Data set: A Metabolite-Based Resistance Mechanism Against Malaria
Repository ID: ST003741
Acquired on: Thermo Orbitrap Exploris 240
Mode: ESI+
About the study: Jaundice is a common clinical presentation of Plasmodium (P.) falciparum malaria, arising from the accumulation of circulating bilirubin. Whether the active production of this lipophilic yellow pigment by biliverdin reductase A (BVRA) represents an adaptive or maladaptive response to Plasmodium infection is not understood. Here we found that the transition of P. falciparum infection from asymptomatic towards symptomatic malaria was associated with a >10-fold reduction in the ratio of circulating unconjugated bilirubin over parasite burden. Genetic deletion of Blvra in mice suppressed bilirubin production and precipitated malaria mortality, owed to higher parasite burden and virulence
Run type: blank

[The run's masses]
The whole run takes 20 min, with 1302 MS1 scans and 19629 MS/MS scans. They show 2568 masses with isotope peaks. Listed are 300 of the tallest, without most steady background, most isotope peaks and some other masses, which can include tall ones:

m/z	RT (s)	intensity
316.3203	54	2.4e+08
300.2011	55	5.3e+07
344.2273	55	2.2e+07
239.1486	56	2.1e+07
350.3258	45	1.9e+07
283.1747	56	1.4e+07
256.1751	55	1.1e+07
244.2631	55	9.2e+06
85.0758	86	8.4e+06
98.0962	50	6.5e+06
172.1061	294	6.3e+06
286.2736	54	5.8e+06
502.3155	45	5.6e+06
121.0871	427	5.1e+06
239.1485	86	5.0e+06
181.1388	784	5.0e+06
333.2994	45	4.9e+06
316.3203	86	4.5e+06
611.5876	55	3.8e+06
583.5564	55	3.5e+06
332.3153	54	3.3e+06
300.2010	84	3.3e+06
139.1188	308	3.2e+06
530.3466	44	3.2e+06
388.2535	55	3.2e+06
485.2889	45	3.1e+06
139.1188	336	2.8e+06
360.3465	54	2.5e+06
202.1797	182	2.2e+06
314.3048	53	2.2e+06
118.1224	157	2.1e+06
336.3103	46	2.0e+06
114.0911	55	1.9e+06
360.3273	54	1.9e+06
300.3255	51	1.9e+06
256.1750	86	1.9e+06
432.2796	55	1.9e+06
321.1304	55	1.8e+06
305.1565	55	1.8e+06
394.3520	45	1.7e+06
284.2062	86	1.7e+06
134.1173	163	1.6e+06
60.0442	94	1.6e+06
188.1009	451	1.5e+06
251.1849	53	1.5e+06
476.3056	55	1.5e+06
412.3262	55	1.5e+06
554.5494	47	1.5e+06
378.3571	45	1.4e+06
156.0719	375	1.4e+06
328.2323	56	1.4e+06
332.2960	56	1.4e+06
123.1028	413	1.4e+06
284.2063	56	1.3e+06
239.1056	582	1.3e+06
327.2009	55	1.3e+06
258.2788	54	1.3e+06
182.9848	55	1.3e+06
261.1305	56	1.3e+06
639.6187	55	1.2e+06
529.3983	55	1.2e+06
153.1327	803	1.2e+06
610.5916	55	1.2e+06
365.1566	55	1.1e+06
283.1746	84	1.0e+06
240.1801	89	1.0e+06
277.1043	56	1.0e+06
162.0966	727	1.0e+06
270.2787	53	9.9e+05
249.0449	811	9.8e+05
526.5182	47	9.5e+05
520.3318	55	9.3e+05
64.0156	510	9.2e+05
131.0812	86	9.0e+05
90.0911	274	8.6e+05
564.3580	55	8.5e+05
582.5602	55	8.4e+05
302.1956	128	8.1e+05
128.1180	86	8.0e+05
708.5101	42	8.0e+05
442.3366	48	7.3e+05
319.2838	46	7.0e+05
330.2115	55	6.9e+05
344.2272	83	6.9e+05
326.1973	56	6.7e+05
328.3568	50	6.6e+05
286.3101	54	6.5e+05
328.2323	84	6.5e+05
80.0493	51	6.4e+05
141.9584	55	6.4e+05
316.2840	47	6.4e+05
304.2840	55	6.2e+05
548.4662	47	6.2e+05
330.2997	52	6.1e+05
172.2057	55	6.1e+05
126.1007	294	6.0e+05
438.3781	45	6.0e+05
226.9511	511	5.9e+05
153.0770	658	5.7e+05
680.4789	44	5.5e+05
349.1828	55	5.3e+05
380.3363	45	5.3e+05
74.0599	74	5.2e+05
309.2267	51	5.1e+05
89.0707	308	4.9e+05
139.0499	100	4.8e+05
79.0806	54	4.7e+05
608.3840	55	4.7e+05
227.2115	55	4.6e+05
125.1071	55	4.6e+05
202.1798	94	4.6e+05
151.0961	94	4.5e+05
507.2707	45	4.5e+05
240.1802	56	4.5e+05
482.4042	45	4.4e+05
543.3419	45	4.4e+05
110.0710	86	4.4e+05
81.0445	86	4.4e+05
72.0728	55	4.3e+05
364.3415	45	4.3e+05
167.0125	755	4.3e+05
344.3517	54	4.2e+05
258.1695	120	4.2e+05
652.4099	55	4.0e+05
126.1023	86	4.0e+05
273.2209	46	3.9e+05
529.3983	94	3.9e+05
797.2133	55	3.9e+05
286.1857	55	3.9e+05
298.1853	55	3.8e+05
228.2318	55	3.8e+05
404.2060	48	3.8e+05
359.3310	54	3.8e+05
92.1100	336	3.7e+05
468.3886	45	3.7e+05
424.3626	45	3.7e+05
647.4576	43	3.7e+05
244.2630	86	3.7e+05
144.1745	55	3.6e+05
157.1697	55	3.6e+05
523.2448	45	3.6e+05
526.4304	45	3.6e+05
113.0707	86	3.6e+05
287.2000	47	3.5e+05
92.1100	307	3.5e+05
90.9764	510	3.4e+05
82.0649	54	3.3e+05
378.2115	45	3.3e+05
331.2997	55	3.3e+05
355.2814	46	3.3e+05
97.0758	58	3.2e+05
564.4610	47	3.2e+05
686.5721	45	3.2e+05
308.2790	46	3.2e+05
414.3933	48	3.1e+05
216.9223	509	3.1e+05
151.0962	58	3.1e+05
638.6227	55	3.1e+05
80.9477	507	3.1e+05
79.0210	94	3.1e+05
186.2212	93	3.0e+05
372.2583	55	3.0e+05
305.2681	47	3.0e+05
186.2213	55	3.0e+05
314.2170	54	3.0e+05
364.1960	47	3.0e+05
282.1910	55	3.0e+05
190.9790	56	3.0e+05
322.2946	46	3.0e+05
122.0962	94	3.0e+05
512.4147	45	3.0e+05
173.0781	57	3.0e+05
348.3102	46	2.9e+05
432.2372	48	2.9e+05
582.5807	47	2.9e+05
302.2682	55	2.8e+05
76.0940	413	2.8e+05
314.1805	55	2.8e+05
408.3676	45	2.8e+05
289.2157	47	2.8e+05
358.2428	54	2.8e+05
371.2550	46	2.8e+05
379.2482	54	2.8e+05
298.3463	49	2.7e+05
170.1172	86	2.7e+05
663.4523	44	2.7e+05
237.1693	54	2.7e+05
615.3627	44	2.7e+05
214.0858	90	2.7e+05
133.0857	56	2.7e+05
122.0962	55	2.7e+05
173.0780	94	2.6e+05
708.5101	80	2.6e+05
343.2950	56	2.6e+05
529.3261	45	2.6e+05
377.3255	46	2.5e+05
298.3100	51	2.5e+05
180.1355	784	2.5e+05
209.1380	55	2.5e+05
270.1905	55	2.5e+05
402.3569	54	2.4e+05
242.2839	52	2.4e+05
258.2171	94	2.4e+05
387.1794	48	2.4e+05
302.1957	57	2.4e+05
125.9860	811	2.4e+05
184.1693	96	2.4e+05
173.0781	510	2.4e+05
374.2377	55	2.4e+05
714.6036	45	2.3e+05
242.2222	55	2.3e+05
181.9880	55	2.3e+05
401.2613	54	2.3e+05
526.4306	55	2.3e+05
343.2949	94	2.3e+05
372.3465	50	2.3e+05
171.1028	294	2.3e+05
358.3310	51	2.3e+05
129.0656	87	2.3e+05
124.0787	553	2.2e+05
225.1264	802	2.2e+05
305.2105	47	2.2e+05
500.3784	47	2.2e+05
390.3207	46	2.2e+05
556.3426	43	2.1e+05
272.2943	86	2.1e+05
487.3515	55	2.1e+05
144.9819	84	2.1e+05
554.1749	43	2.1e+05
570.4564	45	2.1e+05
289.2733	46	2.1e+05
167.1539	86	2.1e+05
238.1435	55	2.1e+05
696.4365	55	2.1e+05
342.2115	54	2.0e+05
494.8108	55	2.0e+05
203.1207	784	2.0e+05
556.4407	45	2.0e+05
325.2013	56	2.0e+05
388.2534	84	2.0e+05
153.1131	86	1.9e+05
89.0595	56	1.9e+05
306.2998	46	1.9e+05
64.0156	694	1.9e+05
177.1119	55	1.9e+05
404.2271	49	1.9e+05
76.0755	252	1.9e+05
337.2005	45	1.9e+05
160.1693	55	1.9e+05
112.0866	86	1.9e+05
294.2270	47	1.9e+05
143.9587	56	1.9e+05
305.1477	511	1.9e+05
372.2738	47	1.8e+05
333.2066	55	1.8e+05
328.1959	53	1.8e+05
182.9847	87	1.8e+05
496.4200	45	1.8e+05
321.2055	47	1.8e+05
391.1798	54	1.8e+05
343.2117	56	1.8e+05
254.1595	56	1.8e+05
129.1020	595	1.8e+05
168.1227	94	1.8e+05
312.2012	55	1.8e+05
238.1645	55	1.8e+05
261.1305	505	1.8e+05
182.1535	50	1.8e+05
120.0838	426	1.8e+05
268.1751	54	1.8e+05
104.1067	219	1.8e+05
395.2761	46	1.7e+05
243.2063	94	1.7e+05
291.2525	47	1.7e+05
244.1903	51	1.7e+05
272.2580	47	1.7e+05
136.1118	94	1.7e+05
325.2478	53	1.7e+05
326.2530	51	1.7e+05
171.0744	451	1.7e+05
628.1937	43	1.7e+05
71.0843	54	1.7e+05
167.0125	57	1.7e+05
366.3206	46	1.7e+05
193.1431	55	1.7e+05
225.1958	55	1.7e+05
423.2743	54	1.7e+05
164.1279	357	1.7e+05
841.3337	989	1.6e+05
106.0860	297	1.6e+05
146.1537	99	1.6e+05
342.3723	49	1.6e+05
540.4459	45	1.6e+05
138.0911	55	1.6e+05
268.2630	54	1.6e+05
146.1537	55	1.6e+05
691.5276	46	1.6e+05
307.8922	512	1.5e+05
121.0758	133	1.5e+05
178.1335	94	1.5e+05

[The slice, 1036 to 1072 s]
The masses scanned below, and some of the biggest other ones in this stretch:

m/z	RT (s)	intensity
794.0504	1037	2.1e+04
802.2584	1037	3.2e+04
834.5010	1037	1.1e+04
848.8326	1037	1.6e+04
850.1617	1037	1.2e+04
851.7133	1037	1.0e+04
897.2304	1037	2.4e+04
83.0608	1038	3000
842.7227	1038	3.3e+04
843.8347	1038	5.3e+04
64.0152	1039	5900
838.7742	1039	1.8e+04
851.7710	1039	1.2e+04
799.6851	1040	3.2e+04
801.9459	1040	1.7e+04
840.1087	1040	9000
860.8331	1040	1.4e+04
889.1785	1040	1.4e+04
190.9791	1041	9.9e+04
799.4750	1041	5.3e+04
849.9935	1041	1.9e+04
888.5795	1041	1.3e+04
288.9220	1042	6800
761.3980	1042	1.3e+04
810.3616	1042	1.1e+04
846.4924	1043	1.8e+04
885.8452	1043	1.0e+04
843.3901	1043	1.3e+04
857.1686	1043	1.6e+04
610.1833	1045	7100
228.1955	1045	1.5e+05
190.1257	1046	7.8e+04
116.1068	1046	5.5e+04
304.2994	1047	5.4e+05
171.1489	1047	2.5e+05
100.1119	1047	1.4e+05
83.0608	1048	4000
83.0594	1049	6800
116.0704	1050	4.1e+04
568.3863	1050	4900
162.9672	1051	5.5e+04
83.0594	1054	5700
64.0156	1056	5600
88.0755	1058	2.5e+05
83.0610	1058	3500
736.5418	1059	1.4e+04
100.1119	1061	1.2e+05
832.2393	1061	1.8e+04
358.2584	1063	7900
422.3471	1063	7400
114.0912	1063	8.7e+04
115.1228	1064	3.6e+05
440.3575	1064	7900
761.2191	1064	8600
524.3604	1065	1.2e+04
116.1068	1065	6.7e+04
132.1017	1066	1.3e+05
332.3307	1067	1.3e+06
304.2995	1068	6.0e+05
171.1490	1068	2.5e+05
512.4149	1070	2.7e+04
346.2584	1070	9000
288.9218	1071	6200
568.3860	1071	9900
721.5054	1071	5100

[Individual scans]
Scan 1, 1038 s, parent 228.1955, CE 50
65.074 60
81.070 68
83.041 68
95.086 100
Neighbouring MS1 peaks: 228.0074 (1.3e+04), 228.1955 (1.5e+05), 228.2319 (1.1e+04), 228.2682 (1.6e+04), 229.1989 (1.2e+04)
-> Ion formula C13H26NO2+; adduct and structure open. Estimated probability 1.00.
Annotated peaks: 95.086 = C7H11+ (C6H15NO2 lost) | 81.070 = C6H9+ (C7H17NO2 lost)

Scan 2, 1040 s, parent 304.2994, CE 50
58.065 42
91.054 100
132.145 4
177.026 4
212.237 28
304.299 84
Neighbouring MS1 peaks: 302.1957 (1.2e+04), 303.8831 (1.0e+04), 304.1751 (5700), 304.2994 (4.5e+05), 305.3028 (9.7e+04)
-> Ion formula C21H38N+; adduct and structure open. Estimated probability 1.00.
Annotated peaks: 304.299 = precursor | 212.237 = C14H30N+ (C7H8 lost) | 91.054 = C7H7+ | 58.065 = C3H8N+

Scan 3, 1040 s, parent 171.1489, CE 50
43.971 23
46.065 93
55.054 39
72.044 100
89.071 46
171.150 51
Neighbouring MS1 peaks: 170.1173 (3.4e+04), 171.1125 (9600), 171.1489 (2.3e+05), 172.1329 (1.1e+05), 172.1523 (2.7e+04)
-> Likely formula C9H18N2O ([M+H]+, ion C9H19N2O+). Estimated probability 0.99.
Ranked candidates for C9H18N2O [M+H]+: 3-Cyclohexyl-1,1-dimethylurea, CN(C)C(=O)NC1CCCCC1 (0.31) | something else (0.69)
Annotated peaks: 171.150 = precursor | 89.071 = C3H9N2O+ (C6H10 lost) | 72.044 = C3H6NO+ (C6H13N lost) | 55.054 = C4H7+ (C5H12N2O lost) | 46.065 = C2H8N+ (C7H11NO lost)

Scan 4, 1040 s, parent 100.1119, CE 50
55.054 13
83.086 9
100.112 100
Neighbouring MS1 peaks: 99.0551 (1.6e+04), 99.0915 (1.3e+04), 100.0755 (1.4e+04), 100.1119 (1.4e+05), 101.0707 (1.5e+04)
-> Ion formula C6H14N+; adduct and structure open. Estimated probability 1.00.
Annotated peaks: 100.112 = precursor | 83.086 = C6H11+ (NH3 lost) | 55.054 = C4H7+ (C2H7N lost)

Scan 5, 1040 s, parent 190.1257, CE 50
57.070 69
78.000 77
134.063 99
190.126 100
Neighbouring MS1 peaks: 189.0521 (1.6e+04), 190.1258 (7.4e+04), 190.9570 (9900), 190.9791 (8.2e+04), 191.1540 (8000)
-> Likely formula C9H19NOS ([M+H]+, ion C9H20NOS+). Estimated probability 0.96.
Annotated peaks: 190.126 = precursor | 134.063 = C5H12NOS+ (C4H8 lost) | 78.000 = CH4NOS+ (C8H16 lost) | 57.070 = C4H9+ (C5H11NOS lost)

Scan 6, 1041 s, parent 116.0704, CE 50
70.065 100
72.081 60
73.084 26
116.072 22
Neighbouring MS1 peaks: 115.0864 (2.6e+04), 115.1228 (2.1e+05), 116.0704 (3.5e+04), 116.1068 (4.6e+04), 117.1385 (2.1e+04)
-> [M+H]+ of C5H9NO2: Proline, O=C(O)C1CCCN1. Estimated probability 0.94.
Ranked candidates for C5H9NO2 [M+H]+: Proline, O=C(O)C1CCCN1 (0.94) | something else (0.06)
Annotated peaks: 116.072 = precursor | 72.081 = C4H10N+ (CO2 lost) | 70.065 = C4H8N+ pyrrolinium (proline/pyrrolidine immonium)

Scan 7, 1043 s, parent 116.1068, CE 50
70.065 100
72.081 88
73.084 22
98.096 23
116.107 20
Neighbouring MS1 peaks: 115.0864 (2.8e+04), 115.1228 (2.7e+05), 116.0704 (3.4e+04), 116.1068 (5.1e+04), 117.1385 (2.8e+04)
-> Ion formula C6H14NO+; adduct and structure open. Estimated probability 1.00.
Annotated peaks: 116.107 = precursor | 98.096 = C6H12N+ (H2O lost) | 72.081 = C4H10N+ (C2H4O lost) | 70.065 = C4H8N+ (C2H6O lost)

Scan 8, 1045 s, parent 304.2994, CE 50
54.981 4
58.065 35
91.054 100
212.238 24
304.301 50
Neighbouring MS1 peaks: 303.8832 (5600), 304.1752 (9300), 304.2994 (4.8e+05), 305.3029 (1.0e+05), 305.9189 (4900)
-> Benzododecinium, CCCCCCCCCCCC[N+](C)(C)Cc1ccccc1 or a close isomer (C21H38N, [M]+). Estimated probability 0.97. Class: Benzene and substituted derivatives.
Annotated peaks: 304.301 = precursor | 212.238 = C14H30N+ (C7H8 lost) | 91.054 = C7H7+ | 58.065 = C3H8N+

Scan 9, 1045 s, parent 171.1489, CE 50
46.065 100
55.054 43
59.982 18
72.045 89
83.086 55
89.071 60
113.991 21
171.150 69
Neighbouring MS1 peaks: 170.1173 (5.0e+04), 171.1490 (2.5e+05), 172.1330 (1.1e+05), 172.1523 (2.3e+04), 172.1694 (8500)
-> [M+H]+ of C9H18N2O: 3-Cyclohexyl-1,1-dimethylurea, CN(C)C(=O)NC1CCCCC1. Estimated probability 0.92.
Ranked candidates for C9H18N2O [M+H]+: 3-Cyclohexyl-1,1-dimethylurea, CN(C)C(=O)NC1CCCCC1 (0.92) | something else (0.08)
Annotated peaks: 171.150 = precursor | 89.071 = C3H9N2O+ (C6H10 lost) | 83.086 = C6H11+ (piece *C1CCCCC1) | 72.045 = C3H6NO+ (C6H13N lost) | 55.054 = C4H7+ (C5H12N2O lost) | 46.065 = C2H8N+ (C7H11NO lost)

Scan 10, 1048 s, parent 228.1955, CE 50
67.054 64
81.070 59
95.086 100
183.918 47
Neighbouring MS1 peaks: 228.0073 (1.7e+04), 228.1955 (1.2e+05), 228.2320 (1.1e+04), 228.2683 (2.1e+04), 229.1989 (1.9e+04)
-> Ion formula C13H26NO2+; adduct and structure open. Estimated probability 1.00.
Annotated peaks: 95.086 = C7H11+ (C6H15NO2 lost) | 81.070 = C6H9+ (C7H17NO2 lost) | 67.054 = C5H7+ (C8H19NO2 lost)

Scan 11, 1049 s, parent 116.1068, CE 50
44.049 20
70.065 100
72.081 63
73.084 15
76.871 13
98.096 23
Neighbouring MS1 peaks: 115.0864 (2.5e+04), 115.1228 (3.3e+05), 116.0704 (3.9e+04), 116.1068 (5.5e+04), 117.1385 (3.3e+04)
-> Ion formula C6H14NO+; adduct and structure open. Estimated probability 1.00.
Annotated peaks: 98.096 = C6H12N+ (H2O lost) | 72.081 = C4H10N+ (C2H4O lost) | 70.065 = C4H8N+ (C2H6O lost) | 44.049 = C2H6N+ (C4H8O lost)

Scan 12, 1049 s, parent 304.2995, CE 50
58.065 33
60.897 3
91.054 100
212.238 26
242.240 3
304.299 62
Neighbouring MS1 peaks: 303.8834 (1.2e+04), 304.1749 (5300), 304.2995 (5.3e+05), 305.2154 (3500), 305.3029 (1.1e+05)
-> Ion formula C21H38N+; adduct and structure open. Estimated probability 1.00. Class: Benzene and substituted derivatives.
Annotated peaks: 304.299 = precursor | 212.238 = C14H30N+ (C7H8 lost) | 91.054 = C7H7+ | 58.065 = C3H8N+

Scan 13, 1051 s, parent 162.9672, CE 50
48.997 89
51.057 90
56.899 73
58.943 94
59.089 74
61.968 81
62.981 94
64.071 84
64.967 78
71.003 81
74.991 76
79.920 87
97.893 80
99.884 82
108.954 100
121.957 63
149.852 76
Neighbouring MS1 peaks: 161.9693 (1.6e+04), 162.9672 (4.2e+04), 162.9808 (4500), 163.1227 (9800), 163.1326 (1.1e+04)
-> Reads as inorganic or metal-containing ion. Estimated probability 0.65.

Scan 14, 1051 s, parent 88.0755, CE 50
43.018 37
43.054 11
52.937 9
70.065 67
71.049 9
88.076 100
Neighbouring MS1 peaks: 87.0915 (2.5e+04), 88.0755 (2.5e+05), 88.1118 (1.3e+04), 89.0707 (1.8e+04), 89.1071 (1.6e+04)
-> Ion formula C4H10NO+; adduct and structure open. Estimated probability 1.00.
Annotated peaks: 88.076 = precursor | 71.049 = C4H7O+ (NH3 lost) | 70.065 = C4H8N+ (H2O lost) | 43.054 = C3H7+ (CH3NO lost) | 43.018 = C2H3O+ (C2H7N lost)

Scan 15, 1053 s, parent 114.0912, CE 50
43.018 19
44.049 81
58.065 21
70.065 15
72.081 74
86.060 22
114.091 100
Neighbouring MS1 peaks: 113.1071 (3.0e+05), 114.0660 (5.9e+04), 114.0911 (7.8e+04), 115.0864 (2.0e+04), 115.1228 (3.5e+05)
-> Ion formula C6H12NO+; adduct and structure open. Estimated probability 0.97.
Annotated peaks: 114.091 = precursor | 86.060 = C4H8NO+ (C2H4 lost) | 72.081 = C4H10N+ (C2H2O lost) | 70.065 = C4H8N+ (C2H4O lost) | 58.065 = C3H8N+ (C3H4O lost) | 44.049 = C2H6N+ (C4H6O lost) | 43.018 = C2H3O+ (C4H9N lost)

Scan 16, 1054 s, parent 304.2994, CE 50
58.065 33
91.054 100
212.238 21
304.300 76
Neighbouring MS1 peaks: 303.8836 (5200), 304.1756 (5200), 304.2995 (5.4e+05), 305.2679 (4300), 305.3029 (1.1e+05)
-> Benzododecinium, CCCCCCCCCCCC[N+](C)(C)Cc1ccccc1 or a close isomer (C21H38N, [M]+). Estimated probability 0.97.
Annotated peaks: 304.300 = precursor | 212.238 = C14H30N+ (C7H8 lost) | 91.054 = C7H7+ | 58.065 = C3H8N+

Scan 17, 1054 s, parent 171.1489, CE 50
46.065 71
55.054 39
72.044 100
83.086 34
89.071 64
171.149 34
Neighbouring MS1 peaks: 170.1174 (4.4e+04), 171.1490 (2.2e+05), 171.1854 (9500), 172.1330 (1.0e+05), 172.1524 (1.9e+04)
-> [M+H]+ of C9H18N2O: 3-Cyclohexyl-1,1-dimethylurea, CN(C)C(=O)NC1CCCCC1. Estimated probability 0.92.
Ranked candidates for C9H18N2O [M+H]+: 3-Cyclohexyl-1,1-dimethylurea, CN(C)C(=O)NC1CCCCC1 (0.92) | something else (0.08)
Annotated peaks: 171.149 = precursor | 89.071 = C3H9N2O+ (C6H10 lost) | 83.086 = C6H11+ (piece *C1CCCCC1) | 72.044 = C3H6NO+ (C6H13N lost) | 55.054 = C4H7+ (C5H12N2O lost) | 46.065 = C2H8N+ (C7H11NO lost)

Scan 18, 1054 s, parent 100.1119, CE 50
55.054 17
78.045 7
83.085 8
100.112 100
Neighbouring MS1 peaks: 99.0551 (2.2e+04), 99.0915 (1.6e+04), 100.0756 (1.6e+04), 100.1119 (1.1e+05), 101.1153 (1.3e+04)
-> Ion formula C6H14N+; adduct and structure open. Estimated probability 1.00.
Annotated peaks: 100.112 = precursor | 83.085 = C6H11+ (NH3 lost) | 55.054 = C4H7+ (C2H7N lost)

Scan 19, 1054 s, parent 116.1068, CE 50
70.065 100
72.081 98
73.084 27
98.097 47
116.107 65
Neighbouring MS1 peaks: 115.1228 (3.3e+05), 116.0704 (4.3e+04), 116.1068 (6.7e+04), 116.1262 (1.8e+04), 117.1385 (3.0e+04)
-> Ion formula C6H14NO+; adduct and structure open. Estimated probability 1.00.
Annotated peaks: 116.107 = precursor | 98.097 = C6H12N+ (H2O lost) | 72.081 = C4H10N+ (C2H4O lost) | 70.065 = C4H8N+ (C2H6O lost)

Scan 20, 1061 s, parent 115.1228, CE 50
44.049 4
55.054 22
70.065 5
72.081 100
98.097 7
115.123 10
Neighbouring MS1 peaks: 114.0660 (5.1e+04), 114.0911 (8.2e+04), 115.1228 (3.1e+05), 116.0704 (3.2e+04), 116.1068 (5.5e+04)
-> Likely formula C6H14N2 ([M+H]+, ion C6H15N2+). Estimated probability 0.74.
Ranked candidates for C6H14N2 [M+H]+: 2,4,5-trimethylimidazolidine, CC1NC(C)C(C)N1 (0.05) | 2-methyl-1,3-diazepane, CC1NCCCCN1 (0.04) | N'-ethenylbutane-1,4-diamine, C=CNCCCCN (0.04) | 2-(aziridin-1-yl)-2-methylpropan-1-amine, CC(C)(CN)N1CC1 (0.03) | something else (0.84)
Annotated peaks: 115.123 = precursor | 98.097 = C6H12N+ (NH3 lost) | 72.081 = C4H10N+ (C2H5N lost) | 70.065 = C4H8N+ (C2H7N lost) | 55.054 = C4H7+ (C2H8N2 lost)

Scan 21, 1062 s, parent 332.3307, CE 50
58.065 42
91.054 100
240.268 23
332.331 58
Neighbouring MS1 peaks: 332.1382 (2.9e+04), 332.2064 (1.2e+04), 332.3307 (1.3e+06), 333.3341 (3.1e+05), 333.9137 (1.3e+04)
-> Ion formula C23H42N+; adduct and structure open. Estimated probability 1.00. Class: Benzene and substituted derivatives.
Annotated peaks: 332.331 = precursor | 240.268 = C16H34N+ (C7H8 lost) | 91.054 = C7H7+ | 58.065 = C3H8N+

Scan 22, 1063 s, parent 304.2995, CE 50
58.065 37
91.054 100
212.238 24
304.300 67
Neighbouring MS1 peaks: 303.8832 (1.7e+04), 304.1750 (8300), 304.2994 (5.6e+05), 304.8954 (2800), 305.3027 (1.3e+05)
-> Benzododecinium, CCCCCCCCCCCC[N+](C)(C)Cc1ccccc1 or a close isomer (C21H38N, [M]+). Estimated probability 0.97. Class: Benzene and substituted derivatives.
Annotated peaks: 304.300 = precursor | 212.238 = C14H30N+ (C7H8 lost) | 91.054 = C7H7+ | 58.065 = C3H8N+

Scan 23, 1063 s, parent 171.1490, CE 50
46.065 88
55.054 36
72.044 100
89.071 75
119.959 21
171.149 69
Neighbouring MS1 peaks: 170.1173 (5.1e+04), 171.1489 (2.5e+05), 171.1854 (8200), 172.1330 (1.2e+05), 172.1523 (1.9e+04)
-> [M+H]+ of C9H18N2O: 3-Cyclohexyl-1,1-dimethylurea, CN(C)C(=O)NC1CCCCC1. Estimated probability 0.91.
Ranked candidates for C9H18N2O [M+H]+: 3-Cyclohexyl-1,1-dimethylurea, CN(C)C(=O)NC1CCCCC1 (0.91) | something else (0.09)
Annotated peaks: 171.149 = precursor | 89.071 = C3H9N2O+ (C6H10 lost) | 72.044 = C3H6NO+ (C6H13N lost) | 55.054 = C4H7+ (C5H12N2O lost) | 46.065 = C2H8N+ (C7H11NO lost)

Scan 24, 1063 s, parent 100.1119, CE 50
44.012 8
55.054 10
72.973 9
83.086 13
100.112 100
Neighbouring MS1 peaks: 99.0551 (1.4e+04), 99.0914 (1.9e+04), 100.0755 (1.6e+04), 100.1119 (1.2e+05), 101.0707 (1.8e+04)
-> Ion formula C6H14N+; adduct and structure open. Estimated probability 1.00.
Annotated peaks: 100.112 = precursor | 83.086 = C6H11+ (NH3 lost) | 55.054 = C4H7+ (C2H7N lost)

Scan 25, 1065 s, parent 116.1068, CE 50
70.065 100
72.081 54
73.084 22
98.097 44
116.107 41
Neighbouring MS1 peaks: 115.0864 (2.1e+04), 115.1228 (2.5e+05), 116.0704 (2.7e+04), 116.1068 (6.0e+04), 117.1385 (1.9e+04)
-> Ion formula C6H14NO+; adduct and structure open. Estimated probability 1.00.
Annotated peaks: 116.107 = precursor | 98.097 = C6H12N+ (H2O lost) | 72.081 = C4H10N+ (C2H4O lost) | 70.065 = C4H8N+ (C2H6O lost)

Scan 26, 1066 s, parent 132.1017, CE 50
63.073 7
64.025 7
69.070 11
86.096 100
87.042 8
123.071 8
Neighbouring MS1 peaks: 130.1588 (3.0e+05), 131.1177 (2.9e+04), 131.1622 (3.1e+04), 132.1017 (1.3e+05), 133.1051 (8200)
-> Likely formula C6H13NO2 ([M+H]+, ion C6H14NO2+). Estimated probability 0.98.
Ranked candidates for C6H13NO2 [M+H]+: Leucine, CC(C)CC(N)C(=O)O (0.27) | Isoleucine, CCC(C)C(N)C(=O)O (0.07) | Norleucine, CCCCC(N)C(=O)O (0.03) | something else (0.63)
Annotated peaks: 86.096 = C5H12N+ (CH2O2 lost) | 69.070 = C5H9+ (CH5NO2 lost)

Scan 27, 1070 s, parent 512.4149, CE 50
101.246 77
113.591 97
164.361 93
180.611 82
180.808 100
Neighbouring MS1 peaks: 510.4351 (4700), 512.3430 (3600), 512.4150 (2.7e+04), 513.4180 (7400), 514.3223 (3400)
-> Tentative composition C26H58NO8+. A better scan would help confirm this. Some main peaks are unassigned, so the spectrum may be mixed.

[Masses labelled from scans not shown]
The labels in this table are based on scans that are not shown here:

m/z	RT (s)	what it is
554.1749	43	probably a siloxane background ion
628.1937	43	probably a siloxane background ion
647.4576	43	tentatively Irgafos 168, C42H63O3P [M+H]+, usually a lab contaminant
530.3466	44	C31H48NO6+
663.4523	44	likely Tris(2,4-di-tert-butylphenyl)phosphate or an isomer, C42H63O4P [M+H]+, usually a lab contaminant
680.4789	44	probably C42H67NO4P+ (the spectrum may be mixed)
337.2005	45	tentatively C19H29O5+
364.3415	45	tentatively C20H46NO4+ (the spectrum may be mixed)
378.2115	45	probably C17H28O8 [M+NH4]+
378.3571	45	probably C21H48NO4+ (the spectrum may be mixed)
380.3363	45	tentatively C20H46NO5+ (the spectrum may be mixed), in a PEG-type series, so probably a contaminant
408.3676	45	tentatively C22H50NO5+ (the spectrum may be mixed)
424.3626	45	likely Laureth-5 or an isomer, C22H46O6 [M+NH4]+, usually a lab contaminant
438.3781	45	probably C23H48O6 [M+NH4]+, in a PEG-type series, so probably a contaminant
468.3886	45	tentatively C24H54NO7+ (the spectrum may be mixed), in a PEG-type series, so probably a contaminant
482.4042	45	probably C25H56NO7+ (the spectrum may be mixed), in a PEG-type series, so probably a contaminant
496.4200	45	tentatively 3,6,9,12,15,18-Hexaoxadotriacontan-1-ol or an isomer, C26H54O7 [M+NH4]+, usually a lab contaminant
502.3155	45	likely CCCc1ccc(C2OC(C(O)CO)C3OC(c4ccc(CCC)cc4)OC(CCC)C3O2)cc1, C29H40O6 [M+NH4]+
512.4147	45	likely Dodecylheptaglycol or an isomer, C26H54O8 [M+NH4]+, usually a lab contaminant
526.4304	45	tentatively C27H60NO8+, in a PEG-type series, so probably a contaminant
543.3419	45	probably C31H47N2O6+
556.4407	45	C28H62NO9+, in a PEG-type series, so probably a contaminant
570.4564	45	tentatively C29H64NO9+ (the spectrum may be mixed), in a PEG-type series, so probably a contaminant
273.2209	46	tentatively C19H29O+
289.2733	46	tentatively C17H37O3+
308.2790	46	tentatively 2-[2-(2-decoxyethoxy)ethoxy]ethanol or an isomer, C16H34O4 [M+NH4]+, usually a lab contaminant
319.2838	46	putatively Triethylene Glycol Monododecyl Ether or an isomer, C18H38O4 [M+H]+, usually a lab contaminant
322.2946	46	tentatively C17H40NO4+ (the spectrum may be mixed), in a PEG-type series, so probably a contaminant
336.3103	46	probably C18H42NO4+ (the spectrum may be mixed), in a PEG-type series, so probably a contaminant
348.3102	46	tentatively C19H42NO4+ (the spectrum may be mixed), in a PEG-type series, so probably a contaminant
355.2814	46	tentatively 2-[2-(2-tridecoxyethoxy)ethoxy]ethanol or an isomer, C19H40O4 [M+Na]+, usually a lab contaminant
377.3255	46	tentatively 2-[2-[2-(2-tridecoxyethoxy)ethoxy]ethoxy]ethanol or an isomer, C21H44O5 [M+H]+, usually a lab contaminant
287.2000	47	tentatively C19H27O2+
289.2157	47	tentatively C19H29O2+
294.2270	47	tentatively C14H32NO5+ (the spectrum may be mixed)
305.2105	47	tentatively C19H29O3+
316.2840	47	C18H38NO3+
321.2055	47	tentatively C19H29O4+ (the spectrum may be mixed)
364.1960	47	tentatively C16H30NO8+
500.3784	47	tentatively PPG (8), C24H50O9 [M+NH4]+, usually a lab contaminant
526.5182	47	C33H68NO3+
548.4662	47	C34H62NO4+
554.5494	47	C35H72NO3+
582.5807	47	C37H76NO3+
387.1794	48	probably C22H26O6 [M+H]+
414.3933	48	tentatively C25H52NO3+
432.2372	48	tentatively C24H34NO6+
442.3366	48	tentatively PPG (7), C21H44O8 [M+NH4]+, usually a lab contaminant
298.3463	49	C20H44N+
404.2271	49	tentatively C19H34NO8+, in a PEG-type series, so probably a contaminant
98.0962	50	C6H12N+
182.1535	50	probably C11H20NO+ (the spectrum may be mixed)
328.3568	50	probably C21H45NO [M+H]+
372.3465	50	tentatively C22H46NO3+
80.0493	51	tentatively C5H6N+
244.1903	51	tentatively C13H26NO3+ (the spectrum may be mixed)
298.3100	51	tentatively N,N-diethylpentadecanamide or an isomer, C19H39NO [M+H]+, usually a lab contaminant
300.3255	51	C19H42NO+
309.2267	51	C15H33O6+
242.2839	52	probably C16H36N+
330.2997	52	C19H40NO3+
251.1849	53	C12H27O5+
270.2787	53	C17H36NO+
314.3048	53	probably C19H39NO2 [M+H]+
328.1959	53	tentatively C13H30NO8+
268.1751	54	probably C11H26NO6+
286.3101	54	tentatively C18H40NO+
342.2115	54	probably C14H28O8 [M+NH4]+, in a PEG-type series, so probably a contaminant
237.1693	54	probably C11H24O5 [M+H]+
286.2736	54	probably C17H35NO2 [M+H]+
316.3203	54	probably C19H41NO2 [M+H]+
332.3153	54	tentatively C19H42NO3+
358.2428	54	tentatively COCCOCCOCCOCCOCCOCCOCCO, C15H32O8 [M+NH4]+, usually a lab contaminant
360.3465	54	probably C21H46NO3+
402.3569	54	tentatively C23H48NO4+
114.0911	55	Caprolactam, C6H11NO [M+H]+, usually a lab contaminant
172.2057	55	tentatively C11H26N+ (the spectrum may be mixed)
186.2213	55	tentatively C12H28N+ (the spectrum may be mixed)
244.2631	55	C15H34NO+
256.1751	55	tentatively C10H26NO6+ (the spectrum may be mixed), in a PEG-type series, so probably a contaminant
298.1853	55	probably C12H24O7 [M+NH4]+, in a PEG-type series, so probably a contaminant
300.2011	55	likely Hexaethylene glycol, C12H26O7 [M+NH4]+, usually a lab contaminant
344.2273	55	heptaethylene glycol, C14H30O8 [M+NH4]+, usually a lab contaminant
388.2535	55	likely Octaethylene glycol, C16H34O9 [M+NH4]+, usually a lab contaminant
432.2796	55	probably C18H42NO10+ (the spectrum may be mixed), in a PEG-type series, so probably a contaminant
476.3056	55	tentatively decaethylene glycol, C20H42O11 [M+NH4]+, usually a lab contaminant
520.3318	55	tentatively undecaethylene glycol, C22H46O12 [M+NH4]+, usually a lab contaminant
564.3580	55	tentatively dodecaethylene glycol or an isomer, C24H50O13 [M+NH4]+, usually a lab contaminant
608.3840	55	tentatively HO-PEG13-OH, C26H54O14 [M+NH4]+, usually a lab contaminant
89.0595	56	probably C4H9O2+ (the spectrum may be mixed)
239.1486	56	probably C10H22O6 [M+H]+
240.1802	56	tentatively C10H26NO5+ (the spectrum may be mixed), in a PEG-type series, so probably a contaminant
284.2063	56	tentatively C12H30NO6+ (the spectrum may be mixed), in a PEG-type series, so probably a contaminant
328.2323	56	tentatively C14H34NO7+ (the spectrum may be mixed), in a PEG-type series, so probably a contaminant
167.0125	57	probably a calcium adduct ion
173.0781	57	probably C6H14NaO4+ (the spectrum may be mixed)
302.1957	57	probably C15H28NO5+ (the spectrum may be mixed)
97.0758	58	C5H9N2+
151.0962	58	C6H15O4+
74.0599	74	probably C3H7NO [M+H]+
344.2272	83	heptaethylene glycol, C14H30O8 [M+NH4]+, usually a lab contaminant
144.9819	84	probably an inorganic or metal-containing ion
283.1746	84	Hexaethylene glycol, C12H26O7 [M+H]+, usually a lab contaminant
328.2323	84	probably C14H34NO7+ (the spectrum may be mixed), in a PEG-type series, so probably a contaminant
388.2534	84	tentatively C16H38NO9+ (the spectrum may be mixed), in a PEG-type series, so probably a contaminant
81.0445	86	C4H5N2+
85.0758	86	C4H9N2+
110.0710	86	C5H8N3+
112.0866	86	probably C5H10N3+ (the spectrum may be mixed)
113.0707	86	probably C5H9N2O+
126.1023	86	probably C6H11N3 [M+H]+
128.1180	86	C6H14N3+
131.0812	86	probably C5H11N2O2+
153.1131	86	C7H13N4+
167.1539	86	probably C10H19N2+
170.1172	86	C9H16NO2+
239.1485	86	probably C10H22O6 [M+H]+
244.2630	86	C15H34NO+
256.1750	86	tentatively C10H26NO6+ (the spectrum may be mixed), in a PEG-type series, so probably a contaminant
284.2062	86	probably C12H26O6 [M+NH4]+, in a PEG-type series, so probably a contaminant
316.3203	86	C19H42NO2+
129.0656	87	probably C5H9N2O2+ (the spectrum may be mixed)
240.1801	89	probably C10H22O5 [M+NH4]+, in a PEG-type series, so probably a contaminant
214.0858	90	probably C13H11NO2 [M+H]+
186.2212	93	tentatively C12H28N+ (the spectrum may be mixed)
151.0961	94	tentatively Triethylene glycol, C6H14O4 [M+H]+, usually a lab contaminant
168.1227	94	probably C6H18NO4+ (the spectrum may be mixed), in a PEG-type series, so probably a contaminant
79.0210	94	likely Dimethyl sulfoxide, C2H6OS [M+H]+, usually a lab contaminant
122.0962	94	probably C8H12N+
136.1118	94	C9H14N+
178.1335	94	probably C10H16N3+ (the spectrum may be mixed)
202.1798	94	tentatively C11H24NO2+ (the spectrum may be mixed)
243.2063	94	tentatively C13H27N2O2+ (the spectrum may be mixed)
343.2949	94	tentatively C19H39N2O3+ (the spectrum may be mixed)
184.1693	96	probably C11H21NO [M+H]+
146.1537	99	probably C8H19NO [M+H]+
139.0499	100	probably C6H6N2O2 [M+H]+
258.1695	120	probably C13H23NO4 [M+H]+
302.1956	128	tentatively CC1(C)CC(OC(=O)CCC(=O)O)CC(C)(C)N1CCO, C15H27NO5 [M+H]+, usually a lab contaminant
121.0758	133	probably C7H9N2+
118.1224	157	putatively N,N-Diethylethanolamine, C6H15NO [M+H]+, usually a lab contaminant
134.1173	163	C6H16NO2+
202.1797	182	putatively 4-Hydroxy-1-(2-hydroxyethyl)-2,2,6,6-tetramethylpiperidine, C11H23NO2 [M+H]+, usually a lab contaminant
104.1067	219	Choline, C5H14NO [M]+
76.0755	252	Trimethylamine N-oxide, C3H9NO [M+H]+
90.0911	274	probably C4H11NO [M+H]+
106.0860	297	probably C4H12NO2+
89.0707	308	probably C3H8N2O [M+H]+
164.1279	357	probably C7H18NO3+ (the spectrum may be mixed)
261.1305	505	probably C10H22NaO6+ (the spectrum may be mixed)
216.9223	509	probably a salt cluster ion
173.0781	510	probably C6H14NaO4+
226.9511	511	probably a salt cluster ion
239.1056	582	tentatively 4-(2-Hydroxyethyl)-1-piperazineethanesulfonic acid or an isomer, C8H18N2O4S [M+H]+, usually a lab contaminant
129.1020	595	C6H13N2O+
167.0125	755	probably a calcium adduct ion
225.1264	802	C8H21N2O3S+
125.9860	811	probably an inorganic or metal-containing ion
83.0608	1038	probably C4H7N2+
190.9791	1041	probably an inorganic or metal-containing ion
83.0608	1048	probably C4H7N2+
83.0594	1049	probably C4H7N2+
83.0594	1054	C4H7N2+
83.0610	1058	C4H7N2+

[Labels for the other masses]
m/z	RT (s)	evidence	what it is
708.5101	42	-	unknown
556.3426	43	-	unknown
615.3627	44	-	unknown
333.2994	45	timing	probably [M+H]+ of the molecule that gives 355.2814 (tentatively 2-[2-(2-tridecoxyethoxy)ethoxy]ethanol or an isomer), usually a lab contaminant
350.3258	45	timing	probably [M+NH4]+ of the molecule that gives 355.2814 (tentatively 2-[2-(2-tridecoxyethoxy)ethoxy]ethanol or an isomer), usually a lab contaminant
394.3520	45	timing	probably [M+NH4]+ of the molecule that gives 377.3255 (C21H44O5), usually a lab contaminant
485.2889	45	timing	probably [M+H]+ of the molecule that gives 502.3155 (C29H40O6)
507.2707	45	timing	probably [M+Na]+ of the molecule that gives 502.3155 (C29H40O6)
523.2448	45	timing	probably [M+K]+ of the molecule that gives 502.3155 (C29H40O6)
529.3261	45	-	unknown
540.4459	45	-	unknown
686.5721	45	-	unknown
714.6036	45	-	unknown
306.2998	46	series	likely an ethoxylated polymer, one of a series with steps of C2H4O
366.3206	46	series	likely an ethoxylated polymer, one of a series with steps of C2H4O
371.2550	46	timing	probably [M+K]+ of the molecule that gives 355.2814 (tentatively 2-[2-(2-tridecoxyethoxy)ethoxy]ethanol or an isomer), usually a lab contaminant
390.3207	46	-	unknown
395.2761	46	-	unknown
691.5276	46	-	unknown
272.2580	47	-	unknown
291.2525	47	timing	probably [M+H]+ of the molecule that gives 308.2790 (tentatively 2-[2-(2-decoxyethoxy)ethoxy]ethanol or an isomer), usually a lab contaminant
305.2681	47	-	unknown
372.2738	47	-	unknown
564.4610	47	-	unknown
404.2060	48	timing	probably [M+NH4]+ of the molecule that gives 387.1794 (C22H26O6)
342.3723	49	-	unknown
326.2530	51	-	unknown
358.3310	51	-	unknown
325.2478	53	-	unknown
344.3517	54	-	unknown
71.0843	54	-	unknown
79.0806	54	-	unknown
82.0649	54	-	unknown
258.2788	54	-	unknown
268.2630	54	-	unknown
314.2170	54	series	likely an ethoxylated polymer, one of a series with steps of C2H4O
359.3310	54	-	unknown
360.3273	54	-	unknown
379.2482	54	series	likely an ethoxylated polymer, one of a series with steps of C2H4O
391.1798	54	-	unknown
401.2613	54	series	likely an ethoxylated polymer, one of a series with steps of C2H4O
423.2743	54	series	likely an ethoxylated polymer, one of a series with steps of C2H4O
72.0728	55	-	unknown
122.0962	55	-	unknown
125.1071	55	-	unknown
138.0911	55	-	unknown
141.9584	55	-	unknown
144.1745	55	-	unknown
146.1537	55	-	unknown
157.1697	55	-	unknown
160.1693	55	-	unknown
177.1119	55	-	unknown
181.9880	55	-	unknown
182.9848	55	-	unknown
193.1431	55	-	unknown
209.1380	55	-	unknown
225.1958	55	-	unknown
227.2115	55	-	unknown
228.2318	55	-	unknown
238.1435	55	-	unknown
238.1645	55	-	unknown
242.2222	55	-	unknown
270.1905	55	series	likely an ethoxylated polymer, one of a series with steps of C2H4O
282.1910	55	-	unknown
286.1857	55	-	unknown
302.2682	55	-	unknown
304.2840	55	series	likely an ethoxylated polymer, one of a series with steps of C2H4O
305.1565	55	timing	probably [M+Na]+ of the molecule that gives 300.2011 (likely Hexaethylene glycol), usually a lab contaminant
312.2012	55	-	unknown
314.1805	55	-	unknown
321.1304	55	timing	probably [M+K]+ of the molecule that gives 300.2011 (likely Hexaethylene glycol), usually a lab contaminant
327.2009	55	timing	probably [M+H]+ of the molecule that gives 344.2273 (heptaethylene glycol), usually a lab contaminant
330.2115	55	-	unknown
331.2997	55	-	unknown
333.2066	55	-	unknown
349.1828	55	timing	probably [M+Na]+ of the molecule that gives 344.2273 (heptaethylene glycol), usually a lab contaminant
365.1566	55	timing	probably [M+K]+ of the molecule that gives 344.2273 (heptaethylene glycol), usually a lab contaminant
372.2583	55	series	likely an ethoxylated polymer, one of a series with steps of C2H4O
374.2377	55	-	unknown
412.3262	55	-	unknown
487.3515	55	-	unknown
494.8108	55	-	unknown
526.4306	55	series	likely an ethoxylated polymer, one of a series with steps of C2H4O
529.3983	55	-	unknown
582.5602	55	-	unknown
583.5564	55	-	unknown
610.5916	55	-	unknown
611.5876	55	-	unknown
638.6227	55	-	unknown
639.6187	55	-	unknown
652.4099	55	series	likely an ethoxylated polymer, one of a series with steps of C2H4O
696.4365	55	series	likely an ethoxylated polymer, one of a series with steps of C2H4O
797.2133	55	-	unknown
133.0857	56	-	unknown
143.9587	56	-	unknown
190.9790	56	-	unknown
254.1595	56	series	likely an ethoxylated polymer, one of a series with steps of C2H4O
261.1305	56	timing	probably [M+Na]+ of the molecule that gives 239.1486 (C10H22O6)
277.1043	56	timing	probably [M+K]+ of the molecule that gives 239.1486 (C10H22O6)
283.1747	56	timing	probably [M+H]+ of the molecule that gives 300.2011 (likely Hexaethylene glycol), usually a lab contaminant
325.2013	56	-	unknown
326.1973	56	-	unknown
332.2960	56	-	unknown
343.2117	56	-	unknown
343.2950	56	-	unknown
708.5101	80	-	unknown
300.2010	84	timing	probably [M+NH4]+ of the molecule that gives 283.1746 (Hexaethylene glycol), usually a lab contaminant
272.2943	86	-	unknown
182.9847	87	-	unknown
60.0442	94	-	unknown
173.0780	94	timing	probably [M+Na]+ of the molecule that gives 151.0961 (tentatively Triethylene glycol), usually a lab contaminant
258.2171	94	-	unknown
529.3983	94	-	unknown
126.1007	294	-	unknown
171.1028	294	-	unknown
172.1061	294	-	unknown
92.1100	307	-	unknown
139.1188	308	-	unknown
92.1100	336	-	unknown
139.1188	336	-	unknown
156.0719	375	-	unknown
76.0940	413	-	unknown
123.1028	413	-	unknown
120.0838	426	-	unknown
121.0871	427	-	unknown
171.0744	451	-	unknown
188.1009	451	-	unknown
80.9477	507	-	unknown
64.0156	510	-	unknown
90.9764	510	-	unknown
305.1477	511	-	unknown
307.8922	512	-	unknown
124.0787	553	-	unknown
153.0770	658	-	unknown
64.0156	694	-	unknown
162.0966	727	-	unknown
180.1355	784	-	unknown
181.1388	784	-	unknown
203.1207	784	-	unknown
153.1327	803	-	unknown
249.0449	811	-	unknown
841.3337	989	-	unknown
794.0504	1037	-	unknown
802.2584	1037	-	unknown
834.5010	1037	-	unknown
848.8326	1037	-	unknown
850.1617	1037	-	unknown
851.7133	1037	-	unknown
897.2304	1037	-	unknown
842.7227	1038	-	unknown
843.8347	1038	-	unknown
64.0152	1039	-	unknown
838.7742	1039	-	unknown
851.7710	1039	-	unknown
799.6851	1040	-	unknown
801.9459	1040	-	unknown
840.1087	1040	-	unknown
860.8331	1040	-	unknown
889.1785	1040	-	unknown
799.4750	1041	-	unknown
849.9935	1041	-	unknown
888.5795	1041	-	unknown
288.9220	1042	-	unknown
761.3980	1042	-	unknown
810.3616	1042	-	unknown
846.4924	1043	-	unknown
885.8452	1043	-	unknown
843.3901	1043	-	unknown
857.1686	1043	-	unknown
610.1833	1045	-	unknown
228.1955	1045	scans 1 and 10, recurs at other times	C13H26NO2+ (perhaps background, or a peak's tail)
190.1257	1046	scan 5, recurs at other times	probably C9H19NOS [M+H]+ (perhaps background, or a peak's tail)
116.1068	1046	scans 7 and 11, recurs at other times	C6H14NO+ (perhaps background, or a peak's tail)
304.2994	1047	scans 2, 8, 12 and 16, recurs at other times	Benzododecinium or an isomer, C21H38N [M]+, usually a lab contaminant (perhaps background, or a peak's tail)
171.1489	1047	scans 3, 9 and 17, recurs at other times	3-Cyclohexyl-1,1-dimethylurea, C9H18N2O [M+H]+ (perhaps background, or a peak's tail)
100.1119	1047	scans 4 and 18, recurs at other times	C6H14N+ (perhaps background, or a peak's tail)
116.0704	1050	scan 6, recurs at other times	Proline, C5H9NO2 [M+H]+ (perhaps background, or a peak's tail)
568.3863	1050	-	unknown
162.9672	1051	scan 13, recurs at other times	probably an inorganic or metal-containing ion (perhaps background, or a peak's tail)
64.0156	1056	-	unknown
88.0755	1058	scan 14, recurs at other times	C4H10NO+ (perhaps background, or a peak's tail)
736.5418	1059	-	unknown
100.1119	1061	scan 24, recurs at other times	C6H14N+ (perhaps background, or a peak's tail)
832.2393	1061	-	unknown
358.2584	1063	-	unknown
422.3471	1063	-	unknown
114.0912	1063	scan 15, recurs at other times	C6H12NO+ (perhaps background, or a peak's tail)
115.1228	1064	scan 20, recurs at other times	probably C6H14N2 [M+H]+ (perhaps background, or a peak's tail)
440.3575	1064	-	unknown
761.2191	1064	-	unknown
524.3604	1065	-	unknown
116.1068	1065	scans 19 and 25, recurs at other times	C6H14NO+ (perhaps background, or a peak's tail)
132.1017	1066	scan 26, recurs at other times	probably C6H13NO2 [M+H]+ (perhaps background, or a peak's tail)
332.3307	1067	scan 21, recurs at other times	C23H42N+ (perhaps background, or a peak's tail)
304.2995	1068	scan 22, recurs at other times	Benzododecinium or an isomer, C21H38N [M]+, usually a lab contaminant (perhaps background, or a peak's tail)
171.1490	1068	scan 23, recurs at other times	3-Cyclohexyl-1,1-dimethylurea, C9H18N2O [M+H]+ (perhaps background, or a peak's tail)
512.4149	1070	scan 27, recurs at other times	tentatively C26H58NO8+ (the spectrum may be mixed) (perhaps background, or a peak's tail)
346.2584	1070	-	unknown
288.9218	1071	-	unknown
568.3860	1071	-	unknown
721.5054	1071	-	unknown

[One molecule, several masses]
- At 45 s, 4 masses probably come from one molecule, likely CCCc1ccc(C2OC(C(O)CO)C3OC(c4ccc(CCC)cc4)OC(CCC)C3O2)cc1 (C29H40O6): 502.3155 [M+NH4]+, 485.2889 [M+H]+, 507.2707 [M+Na]+ and 523.2448 [M+K]+.
- At 46 s, 4 masses probably come from one molecule, tentatively 2-[2-(2-tridecoxyethoxy)ethoxy]ethanol or an isomer (C19H40O4), usually a lab contaminant: 355.2814 [M+Na]+, 333.2994 [M+H]+, 350.3258 [M+NH4]+ and 371.2550 [M+K]+.
- At 46 s, 2 masses probably come from one molecule, tentatively 2-[2-(2-decoxyethoxy)ethoxy]ethanol or an isomer (C16H34O4), usually a lab contaminant: 308.2790 [M+NH4]+ and 291.2525 [M+H]+.
- At 46 s, 2 masses probably come from one molecule, tentatively 2-[2-[2-(2-tridecoxyethoxy)ethoxy]ethoxy]ethanol or an isomer (C21H44O5), usually a lab contaminant: 377.3255 [M+H]+ and 394.3520 [M+NH4]+.
- At 48 s, 2 masses probably come from one molecule, C22H26O6: 387.1794 [M+H]+ and 404.2060 [M+NH4]+.
- At 55 s, 4 masses probably come from one molecule, likely Hexaethylene glycol (C12H26O7), usually a lab contaminant: 300.2011 [M+NH4]+, 283.1747 [M+H]+, 305.1565 [M+Na]+ and 321.1304 [M+K]+.
- At 55 s, 4 masses probably come from one molecule, heptaethylene glycol (C14H30O8), usually a lab contaminant: 344.2273 [M+NH4]+, 327.2009 [M+H]+, 349.1828 [M+Na]+ and 365.1566 [M+K]+.
- At 56 s, 3 masses probably come from one molecule, C10H22O6: 239.1486 [M+H]+, 261.1305 [M+Na]+ and 277.1043 [M+K]+.
- At 84 s, 2 masses probably come from one molecule, Hexaethylene glycol (C12H26O7), usually a lab contaminant: 283.1746 [M+H]+ and 300.2010 [M+NH4]+.
- At 94 s, 2 masses probably come from one molecule, tentatively Triethylene glycol (C6H14O4), usually a lab contaminant: 151.0961 [M+H]+ and 173.0780 [M+Na]+.